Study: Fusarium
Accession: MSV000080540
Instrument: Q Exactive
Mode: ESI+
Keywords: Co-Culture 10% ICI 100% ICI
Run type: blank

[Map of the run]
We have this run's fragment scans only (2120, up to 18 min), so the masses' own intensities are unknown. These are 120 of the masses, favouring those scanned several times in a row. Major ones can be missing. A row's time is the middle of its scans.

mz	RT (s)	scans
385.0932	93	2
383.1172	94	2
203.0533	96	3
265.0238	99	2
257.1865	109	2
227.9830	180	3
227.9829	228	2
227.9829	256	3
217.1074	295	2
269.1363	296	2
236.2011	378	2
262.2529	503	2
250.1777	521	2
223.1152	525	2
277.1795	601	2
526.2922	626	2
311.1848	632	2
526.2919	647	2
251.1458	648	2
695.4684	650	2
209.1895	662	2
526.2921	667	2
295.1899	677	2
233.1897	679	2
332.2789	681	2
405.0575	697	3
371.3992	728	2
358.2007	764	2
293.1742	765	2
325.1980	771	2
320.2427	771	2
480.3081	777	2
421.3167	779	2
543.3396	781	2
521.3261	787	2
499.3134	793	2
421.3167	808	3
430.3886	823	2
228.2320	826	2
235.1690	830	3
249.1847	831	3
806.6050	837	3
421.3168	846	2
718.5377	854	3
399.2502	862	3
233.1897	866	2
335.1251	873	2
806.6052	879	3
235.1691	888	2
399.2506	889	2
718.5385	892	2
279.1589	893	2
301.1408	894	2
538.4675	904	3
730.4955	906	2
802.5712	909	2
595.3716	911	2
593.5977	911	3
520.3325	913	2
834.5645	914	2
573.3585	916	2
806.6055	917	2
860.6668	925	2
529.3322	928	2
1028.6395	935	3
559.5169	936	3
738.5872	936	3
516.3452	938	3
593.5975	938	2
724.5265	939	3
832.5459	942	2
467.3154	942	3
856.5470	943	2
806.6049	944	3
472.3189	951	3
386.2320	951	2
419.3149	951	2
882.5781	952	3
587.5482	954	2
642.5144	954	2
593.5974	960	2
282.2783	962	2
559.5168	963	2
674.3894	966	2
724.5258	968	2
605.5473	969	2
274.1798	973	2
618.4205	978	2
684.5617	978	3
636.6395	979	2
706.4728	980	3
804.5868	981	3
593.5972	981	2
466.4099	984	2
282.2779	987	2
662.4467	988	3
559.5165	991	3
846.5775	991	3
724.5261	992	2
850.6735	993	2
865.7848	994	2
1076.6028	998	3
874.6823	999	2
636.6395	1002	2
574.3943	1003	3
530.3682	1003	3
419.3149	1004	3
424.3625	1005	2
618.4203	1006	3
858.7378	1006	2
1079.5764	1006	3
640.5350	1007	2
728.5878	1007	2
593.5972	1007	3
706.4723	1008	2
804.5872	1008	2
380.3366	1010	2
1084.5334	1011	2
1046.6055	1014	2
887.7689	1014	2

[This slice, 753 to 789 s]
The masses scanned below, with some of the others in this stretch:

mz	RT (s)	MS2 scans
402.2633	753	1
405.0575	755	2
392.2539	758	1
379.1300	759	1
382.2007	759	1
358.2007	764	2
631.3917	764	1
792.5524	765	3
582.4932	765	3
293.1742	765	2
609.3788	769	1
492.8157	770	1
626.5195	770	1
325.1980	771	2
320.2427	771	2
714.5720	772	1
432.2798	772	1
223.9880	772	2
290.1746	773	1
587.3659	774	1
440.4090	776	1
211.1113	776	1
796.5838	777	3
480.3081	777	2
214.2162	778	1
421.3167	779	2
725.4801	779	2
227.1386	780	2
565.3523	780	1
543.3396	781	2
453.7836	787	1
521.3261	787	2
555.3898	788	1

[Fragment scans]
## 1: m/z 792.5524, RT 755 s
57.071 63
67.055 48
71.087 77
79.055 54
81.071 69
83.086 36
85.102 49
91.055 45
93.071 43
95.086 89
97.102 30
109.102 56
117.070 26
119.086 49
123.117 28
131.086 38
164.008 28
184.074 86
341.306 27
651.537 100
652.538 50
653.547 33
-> Ion formula C45H79NO8P+; adduct and structure open.
Peak formulas, by exact mass:
651.537 C43H71O4+
341.306 C21H41O3+
184.074 C5H15NO4P+
131.086 C10H11+
123.117 C9H15+
119.086 C9H11+
117.070 C9H9+
109.102 C8H13+
97.102 C7H13+
95.086 C7H11+
93.071 C7H9+
91.055 C7H7+
85.102 C6H13+
83.086 C6H11+
81.071 C6H9+
79.055 C6H7+
71.087 C5H11+
67.055 C5H7+
57.071 C4H9+

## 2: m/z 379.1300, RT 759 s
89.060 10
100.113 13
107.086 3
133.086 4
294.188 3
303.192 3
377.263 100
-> Ion formula C21H24KO4+; adduct and structure open. This ion alone may not settle the call. Much of the strong signal is not assigned to this ion.

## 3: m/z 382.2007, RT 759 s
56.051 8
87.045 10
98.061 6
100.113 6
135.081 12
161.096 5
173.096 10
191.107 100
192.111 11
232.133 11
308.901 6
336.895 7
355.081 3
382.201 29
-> Ion C23H28NO4+, likely [M+H]+ of C23H27NO4; structure open. Likely class: Benzene and substituted derivatives.
Ranked candidates for C23H27NO4 [M+H]+:
C=C1NCC(COc2ccc(C(C)(C)c3ccc(OCC4CO4)cc3)cc2)O1 (in silico) (0.06)
CC(=O)N1CC(Oc2ccc(C(C)(C)c3ccc(OCC4CO4)cc3)cc2)C1 (in silico) (0.05)
something else (0.89)
Peak formulas, by exact mass:
382.201 precursor
232.133 C14H18NO2+
191.107 C12H15O2+
173.096 C12H13O+
161.096 C11H13O+
135.081 C9H11O+
100.113 C6H14N+
98.061 C5H8NO+
87.045 C4H7O2+
56.051 C3H6N+

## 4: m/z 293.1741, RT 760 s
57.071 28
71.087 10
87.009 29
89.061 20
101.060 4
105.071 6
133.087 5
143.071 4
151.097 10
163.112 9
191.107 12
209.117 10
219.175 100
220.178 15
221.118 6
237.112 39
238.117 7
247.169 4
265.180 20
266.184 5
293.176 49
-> Ion C17H25O4+, likely [M+H]+ of C17H24O4; structure open.
Peak formulas, by exact mass:
293.176 precursor
265.180 C16H25O3+ loss of CO
237.112 C13H17O4+ loss of C4H8
221.118 C13H17O3+ loss of C4H8O
219.175 C15H23O+ loss of C2H2O3
209.117 C12H17O3+ loss of C5H8O
191.107 C12H15O2+
163.112 C11H15O+
151.097 C6H15O4+
105.071 C8H9+
87.009 C3H3O3+
71.087 C5H11+
57.071 C4H9+

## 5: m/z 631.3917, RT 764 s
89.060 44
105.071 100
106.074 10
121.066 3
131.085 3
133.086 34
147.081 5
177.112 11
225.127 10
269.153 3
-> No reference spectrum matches. No confident formula. Fragments with one fitting formula: 133.086 C6H13O3+, 105.071 C8H9+, 89.060 C4H9O2+.

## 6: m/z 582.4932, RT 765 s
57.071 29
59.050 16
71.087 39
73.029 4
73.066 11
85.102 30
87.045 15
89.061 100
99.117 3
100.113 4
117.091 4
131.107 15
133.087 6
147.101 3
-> Ion C31H68NO8+, likely [M+NH4]+ of C31H64O8; structure open. Likely class: Organooxygen compounds.
Ranked candidates for C31H64O8 [M+NH4]+:
CCCCCCCCCCCCOCC(C)OCC(C)OCC(C)OCC(C)OCC(C)OCCOCCO (0.09)
CCCCCCCCCCCCCOCC(C)OCC(C)OCC(C)OCC(C)OCCOCCOCCO (0.04)
something else (0.87)
Peak formulas, by exact mass:
131.107 C7H15O2+
117.091 C6H13O2+
87.045 C4H7O2+
85.102 C6H13+
73.066 C4H9O+
73.029 C3H5O2+
71.087 C5H11+
59.050 C3H7O+
57.071 C4H9+

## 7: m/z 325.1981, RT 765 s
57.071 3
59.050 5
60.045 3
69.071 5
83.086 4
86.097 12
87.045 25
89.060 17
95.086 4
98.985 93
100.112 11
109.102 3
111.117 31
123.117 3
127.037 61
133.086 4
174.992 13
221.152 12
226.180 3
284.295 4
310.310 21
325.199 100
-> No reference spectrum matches. No confident formula. Fragments with one fitting formula: 111.117 C8H15+, 100.112 C6H14N+, 89.060 C4H9O2+, 87.045 C4H7O2+, 86.097 C5H12N+, 59.050 C3H7O+.

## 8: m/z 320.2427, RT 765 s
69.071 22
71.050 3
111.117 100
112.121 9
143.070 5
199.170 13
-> Ion formula C16H34NO5+; adduct and structure open.
Peak formulas, by exact mass:
199.170 C12H23O2+
143.070 C7H11O3+
111.117 C8H15+
69.071 C5H9+

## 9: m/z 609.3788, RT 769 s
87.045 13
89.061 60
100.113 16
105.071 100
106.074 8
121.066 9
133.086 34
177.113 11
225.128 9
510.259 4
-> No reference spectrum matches. No confident formula. Fragments with one fitting formula: 133.086 C6H13O3+, 121.066 C8H9O+, 105.071 C8H9+, 100.113 C6H14N+, 89.061 C4H9O2+, 87.045 C4H7O2+.

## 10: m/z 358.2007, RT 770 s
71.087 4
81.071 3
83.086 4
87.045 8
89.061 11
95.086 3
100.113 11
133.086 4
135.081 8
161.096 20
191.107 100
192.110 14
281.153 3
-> Likely Bisphenol A diglycidyl ether, CC(C)(c1ccc(OCC2CO2)cc1)c1ccc(OCC2CO2)cc1 (C21H24O4, [M+NH4]+).
Ranked candidates for C21H24O4 [M+NH4]+:
Bisphenol A diglycidyl ether, CC(C)(c1ccc(OCC2CO2)cc1)c1ccc(OCC2CO2)cc1 (0.86)
something else (0.14)
Peak formulas, by exact mass:
191.107 C12H15O2+ from *C(C)(C)c1ccc(OCC2CO2)cc1
161.096 C11H13O+
135.081 C9H11O+
87.045 C4H7O2+
71.087 C5H11+

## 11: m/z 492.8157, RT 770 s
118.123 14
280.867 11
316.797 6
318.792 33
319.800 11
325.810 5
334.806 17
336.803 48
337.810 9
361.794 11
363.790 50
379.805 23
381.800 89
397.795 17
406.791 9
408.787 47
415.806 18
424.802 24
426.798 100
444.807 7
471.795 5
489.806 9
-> Reads as inorganic or metal-containing ion.

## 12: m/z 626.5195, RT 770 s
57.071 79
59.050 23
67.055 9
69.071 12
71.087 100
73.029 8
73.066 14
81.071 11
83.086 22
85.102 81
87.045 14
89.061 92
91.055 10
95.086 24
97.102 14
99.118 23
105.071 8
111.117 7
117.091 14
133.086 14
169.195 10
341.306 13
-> Ion C33H72NO9+, likely [M+NH4]+ of C33H68O9; structure open.
Ranked candidates for C33H68O9 [M+NH4]+:
CCCCCCCCCCCCCCCCCOCCOCCOCCOCCOCCOCCOCCOCCO (0.18)
CCCCCCCCCCCCCCCOCC(C)OCC(C)OCCOCCOCCOCCOCCOCCO (0.09)
CCCCCCCCCCCCOCC(C)OCC(C)OCC(C)OCC(C)OCC(C)OCCOCCOCCO (0.06)
something else (0.67)
Peak formulas, by exact mass:
341.306 C21H41O3+
117.091 C6H13O2+
111.117 C8H15+
105.071 C8H9+
99.118 C7H15+
97.102 C7H13+
95.086 C7H11+
91.055 C7H7+
87.045 C4H7O2+
85.102 C6H13+
83.086 C6H11+
81.071 C6H9+
73.066 C4H9O+
73.029 C3H5O2+
71.087 C5H11+
69.071 C5H9+
67.055 C5H7+
59.050 C3H7O+
57.071 C4H9+

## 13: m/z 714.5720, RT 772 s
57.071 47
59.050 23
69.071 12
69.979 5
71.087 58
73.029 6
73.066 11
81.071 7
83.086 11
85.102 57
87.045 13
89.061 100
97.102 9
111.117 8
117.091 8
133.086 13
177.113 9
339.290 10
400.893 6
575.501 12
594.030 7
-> Ion C37H80NO11+, likely [M+NH4]+ of C37H76O11; structure open.
Ranked candidates for C37H76O11 [M+NH4]+:
CCCCCCCCCCCCCCCCCOCCOCCOCCOCCOCCOCCOCCOCCOCCOCCO (0.10)
something else (0.90)
Peak formulas, by exact mass:
339.290 C21H39O3+
117.091 C6H13O2+
111.117 C8H15+
97.102 C7H13+
87.045 C4H7O2+
85.102 C6H13+
83.086 C6H11+
81.071 C6H9+
73.066 C4H9O+
73.029 C3H5O2+
71.087 C5H11+
69.071 C5H9+
59.050 C3H7O+
57.071 C4H9+

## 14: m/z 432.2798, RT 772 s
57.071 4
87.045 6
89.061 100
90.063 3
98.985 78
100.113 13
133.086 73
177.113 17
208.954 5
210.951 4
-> [M+NH4]+ of C18H38O10; best candidate, uncertain: Nonaethylene glycol, OCCOCCOCCOCCOCCOCCOCCOCCOCCO.
Ranked candidates for C18H38O10 [M+NH4]+:
Nonaethylene glycol, OCCOCCOCCOCCOCCOCCOCCOCCOCCO (0.53)
something else (0.47)
Peak formulas, by exact mass:
177.113 C8H17O4+
133.086 C6H13O3+
89.061 C4H9O2+
87.045 C4H7O2+
57.071 C4H9+

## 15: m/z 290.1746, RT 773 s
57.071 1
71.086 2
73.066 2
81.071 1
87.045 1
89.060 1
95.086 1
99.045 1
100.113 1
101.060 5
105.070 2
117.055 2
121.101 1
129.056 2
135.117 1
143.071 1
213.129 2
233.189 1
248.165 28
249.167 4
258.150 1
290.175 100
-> Tentative composition C17H24NO3+.
Peak formulas, by exact mass:
290.175 precursor
258.150 C16H20NO2+ loss of CH4O
248.165 C15H22NO2+ loss of C2H2O
213.129 C15H17O+ loss of C2H7NO2
143.071 C7H11O3+
129.056 C6H9O3+
121.101 C9H13+
117.055 C5H9O3+
105.070 C8H9+
101.060 C5H9O2+
99.045 C5H7O2+
95.086 C7H11+
81.071 C6H9+
73.066 C4H9O+
71.086 C5H11+
57.071 C4H9+

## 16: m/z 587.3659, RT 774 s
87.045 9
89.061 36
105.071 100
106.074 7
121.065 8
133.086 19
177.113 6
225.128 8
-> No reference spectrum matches. Ranked ion formulas (unconfirmed): C31H52N2NaO7+, score 0.19. Fragments with one fitting formula: 133.086 C6H13O3+, 105.071 C8H9+, 89.061 C4H9O2+, 87.045 C4H7O2+.

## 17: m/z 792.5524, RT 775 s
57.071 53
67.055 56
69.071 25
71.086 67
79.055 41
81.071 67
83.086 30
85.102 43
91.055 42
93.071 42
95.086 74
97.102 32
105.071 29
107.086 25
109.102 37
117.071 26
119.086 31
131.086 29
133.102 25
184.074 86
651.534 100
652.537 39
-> Tentative composition C45H79NO8P+.
Peak formulas, by exact mass:
184.074 C5H15NO4P+
133.102 C10H13+
131.086 C10H11+
119.086 C9H11+
117.071 C9H9+
109.102 C8H13+
107.086 C8H11+
105.071 C8H9+
97.102 C7H13+
95.086 C7H11+
93.071 C7H9+
91.055 C7H7+
85.102 C6H13+
83.086 C6H11+
81.071 C6H9+
79.055 C6H7+
71.086 C5H11+
69.071 C5H9+
67.055 C5H7+
57.071 C4H9+

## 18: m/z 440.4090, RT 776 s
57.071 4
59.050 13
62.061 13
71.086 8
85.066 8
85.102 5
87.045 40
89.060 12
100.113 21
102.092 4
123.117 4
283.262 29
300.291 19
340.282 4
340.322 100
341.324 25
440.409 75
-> Ion C27H54NO3+, likely [M+H]+ of C27H53NO3; structure open.
Ranked candidates for C27H53NO3 [M+H]+:
CCCCCCCCCCCCCCCC(=O)OCCN1C(C)(C)CC(O)CC1(C)C (in silico) (0.20)
something else (0.80)
Peak formulas, by exact mass:
440.409 precursor
340.322 C21H42NO2+
300.291 C18H38NO2+
102.092 C5H12NO+
100.113 C6H14N+
87.045 C4H7O2+
85.102 C6H13+
85.066 C5H9O+
71.086 C5H11+
62.061 C2H8NO+
59.050 C3H7O+

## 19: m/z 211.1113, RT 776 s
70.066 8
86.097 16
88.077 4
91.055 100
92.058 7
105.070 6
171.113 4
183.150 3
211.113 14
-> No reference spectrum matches. Ranked ion formulas (unconfirmed): C7H19N2O3S+, score 0.11. Fragments with one fitting formula: 105.070 C8H9+, 91.055 C7H7+, 86.097 C5H12N+.

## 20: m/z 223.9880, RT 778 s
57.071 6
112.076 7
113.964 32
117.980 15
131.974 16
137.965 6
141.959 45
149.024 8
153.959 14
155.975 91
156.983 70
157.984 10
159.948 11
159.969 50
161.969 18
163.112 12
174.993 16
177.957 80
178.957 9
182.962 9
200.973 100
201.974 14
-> Reads as inorganic or metal-containing ion.

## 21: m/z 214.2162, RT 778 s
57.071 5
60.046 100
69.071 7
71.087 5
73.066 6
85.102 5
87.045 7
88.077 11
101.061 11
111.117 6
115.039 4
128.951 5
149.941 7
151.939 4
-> Tentative composition C13H28NO+. The call may need more than this one scan.
Ranked candidates for C13H27NO [M+H]+:
N-(9-methyldecyl)acetamide, CC(=O)NCCCCCCCCC(C)C (0.14)
something else (0.86)
Peak formulas, by exact mass:
111.117 C8H15+
88.077 C4H10NO+
85.102 C6H13+
73.066 C4H9O+
71.087 C5H11+
69.071 C5H9+
60.046 C2H6NO+
57.071 C4H9+

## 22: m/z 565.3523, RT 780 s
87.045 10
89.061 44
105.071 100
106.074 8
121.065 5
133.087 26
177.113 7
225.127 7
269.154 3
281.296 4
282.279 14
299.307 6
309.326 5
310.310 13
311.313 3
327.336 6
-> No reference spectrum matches. No confident formula. Fragments with one fitting formula: 133.087 C6H13O3+, 121.065 C8H9O+, 105.071 C8H9+, 89.061 C4H9O2+, 87.045 C4H7O2+.

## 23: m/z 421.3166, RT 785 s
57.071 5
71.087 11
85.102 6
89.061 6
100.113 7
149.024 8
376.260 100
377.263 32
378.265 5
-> Tentative composition C23H41N4O3+.
Peak formulas, by exact mass:
376.260 C21H34N3O3+ loss of C2H7N
149.024 C8H5O3+
100.113 C6H14N+
85.102 C6H13+
71.087 C5H11+
57.071 C4H9+

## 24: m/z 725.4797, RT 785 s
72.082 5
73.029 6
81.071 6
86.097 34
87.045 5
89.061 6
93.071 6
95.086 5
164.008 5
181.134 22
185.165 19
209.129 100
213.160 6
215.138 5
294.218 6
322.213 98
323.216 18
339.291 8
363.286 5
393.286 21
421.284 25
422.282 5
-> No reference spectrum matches. No confident formula. Fragments with one fitting formula: 95.086 C7H11+, 93.071 C7H9+, 89.061 C4H9O2+, 87.045 C4H7O2+, 86.097 C5H12N+, 81.071 C6H9+, 73.029 C3H5O2+, 72.082 C4H10N+.

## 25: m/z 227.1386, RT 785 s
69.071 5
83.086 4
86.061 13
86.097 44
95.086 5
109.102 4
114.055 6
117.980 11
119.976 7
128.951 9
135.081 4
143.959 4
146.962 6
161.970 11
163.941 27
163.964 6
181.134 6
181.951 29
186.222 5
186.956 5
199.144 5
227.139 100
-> Ion C11H19N2O3+, likely [M+H]+ of C11H18N2O3; structure open.

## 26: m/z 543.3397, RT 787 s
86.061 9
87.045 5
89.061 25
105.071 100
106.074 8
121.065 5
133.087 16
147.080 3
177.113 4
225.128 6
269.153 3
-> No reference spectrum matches. No confident formula. Fragments with one fitting formula: 133.087 C6H13O3+, 105.071 C8H9+, 89.061 C4H9O2+, 86.061 C4H8NO+.

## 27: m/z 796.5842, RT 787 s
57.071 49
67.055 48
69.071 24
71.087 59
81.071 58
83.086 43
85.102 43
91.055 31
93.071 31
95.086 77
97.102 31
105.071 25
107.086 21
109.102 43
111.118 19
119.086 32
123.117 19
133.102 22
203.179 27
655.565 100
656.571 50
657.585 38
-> Ion formula C45H83NO8P+; adduct and structure open.
Peak formulas, by exact mass:
657.585 C43H77O4+
655.565 C43H75O4+
133.102 C10H13+
123.117 C9H15+
119.086 C9H11+
111.118 C8H15+
109.102 C8H13+
107.086 C8H11+
105.071 C8H9+
97.102 C7H13+
95.086 C7H11+
93.071 C7H9+
91.055 C7H7+
85.102 C6H13+
83.086 C6H11+
81.071 C6H9+
71.087 C5H11+
69.071 C5H9+
67.055 C5H7+
57.071 C4H9+

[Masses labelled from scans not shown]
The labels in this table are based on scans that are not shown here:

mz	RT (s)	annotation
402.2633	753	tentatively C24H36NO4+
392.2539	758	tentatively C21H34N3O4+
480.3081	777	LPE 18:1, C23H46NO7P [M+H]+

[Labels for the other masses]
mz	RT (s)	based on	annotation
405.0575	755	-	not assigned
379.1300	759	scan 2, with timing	probably [M+K]+ of the molecule that gives 358.2007 (likely Bisphenol A diglycidyl ether), usually a lab contaminant
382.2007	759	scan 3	probably C23H27NO4 [M+H]+
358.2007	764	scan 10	likely Bisphenol A diglycidyl ether, C21H24O4 [M+NH4]+, usually a lab contaminant
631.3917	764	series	probably an ethoxylated polymer, in a series with steps of C2H4O
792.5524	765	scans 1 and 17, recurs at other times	C45H79NO8P+ (perhaps background, or a peak's tail)
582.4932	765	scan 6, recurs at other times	probably C31H64O8 [M+NH4]+ (perhaps background, or a peak's tail)
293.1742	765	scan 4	probably C17H24O4 [M+H]+
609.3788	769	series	probably an ethoxylated polymer, in a series with steps of C2H4O
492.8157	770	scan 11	probably an inorganic or metal-containing ion
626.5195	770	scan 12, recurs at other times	probably C33H68O9 [M+NH4]+ (perhaps background, or a peak's tail)
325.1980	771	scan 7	not assigned
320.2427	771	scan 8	C16H34NO5+
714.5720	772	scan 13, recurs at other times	probably C37H76O11 [M+NH4]+ (perhaps background, or a peak's tail)
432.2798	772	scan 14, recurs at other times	tentatively Nonaethylene glycol, C18H38O10 [M+NH4]+, usually a lab contaminant (perhaps background, or a peak's tail)
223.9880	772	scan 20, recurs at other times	probably an inorganic or metal-containing ion (perhaps background, or a peak's tail)
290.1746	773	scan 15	tentatively C17H24NO3+
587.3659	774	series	probably an ethoxylated polymer, in a series with steps of C2H4O
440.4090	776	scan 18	probably C27H53NO3 [M+H]+
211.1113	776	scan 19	not assigned
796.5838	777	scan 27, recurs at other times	C45H83NO8P+ (perhaps background, or a peak's tail)
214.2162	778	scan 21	tentatively C13H28NO+
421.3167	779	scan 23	tentatively C23H41N4O3+
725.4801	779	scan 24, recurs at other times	not assigned (perhaps background, or a peak's tail)
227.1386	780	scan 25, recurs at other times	probably C11H18N2O3 [M+H]+ (perhaps background, or a peak's tail)
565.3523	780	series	probably an ethoxylated polymer, in a series with steps of C2H4O
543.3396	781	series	probably an ethoxylated polymer, in a series with steps of C2H4O
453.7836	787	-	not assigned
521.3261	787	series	probably an ethoxylated polymer, in a series with steps of C2H4O
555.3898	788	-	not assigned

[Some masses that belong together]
- At 764 s, 2 masses probably come from one molecule, likely Bisphenol A diglycidyl ether (C21H24O4), usually a lab contaminant: 358.2007 [M+NH4]+ and 379.1300 [M+K]+.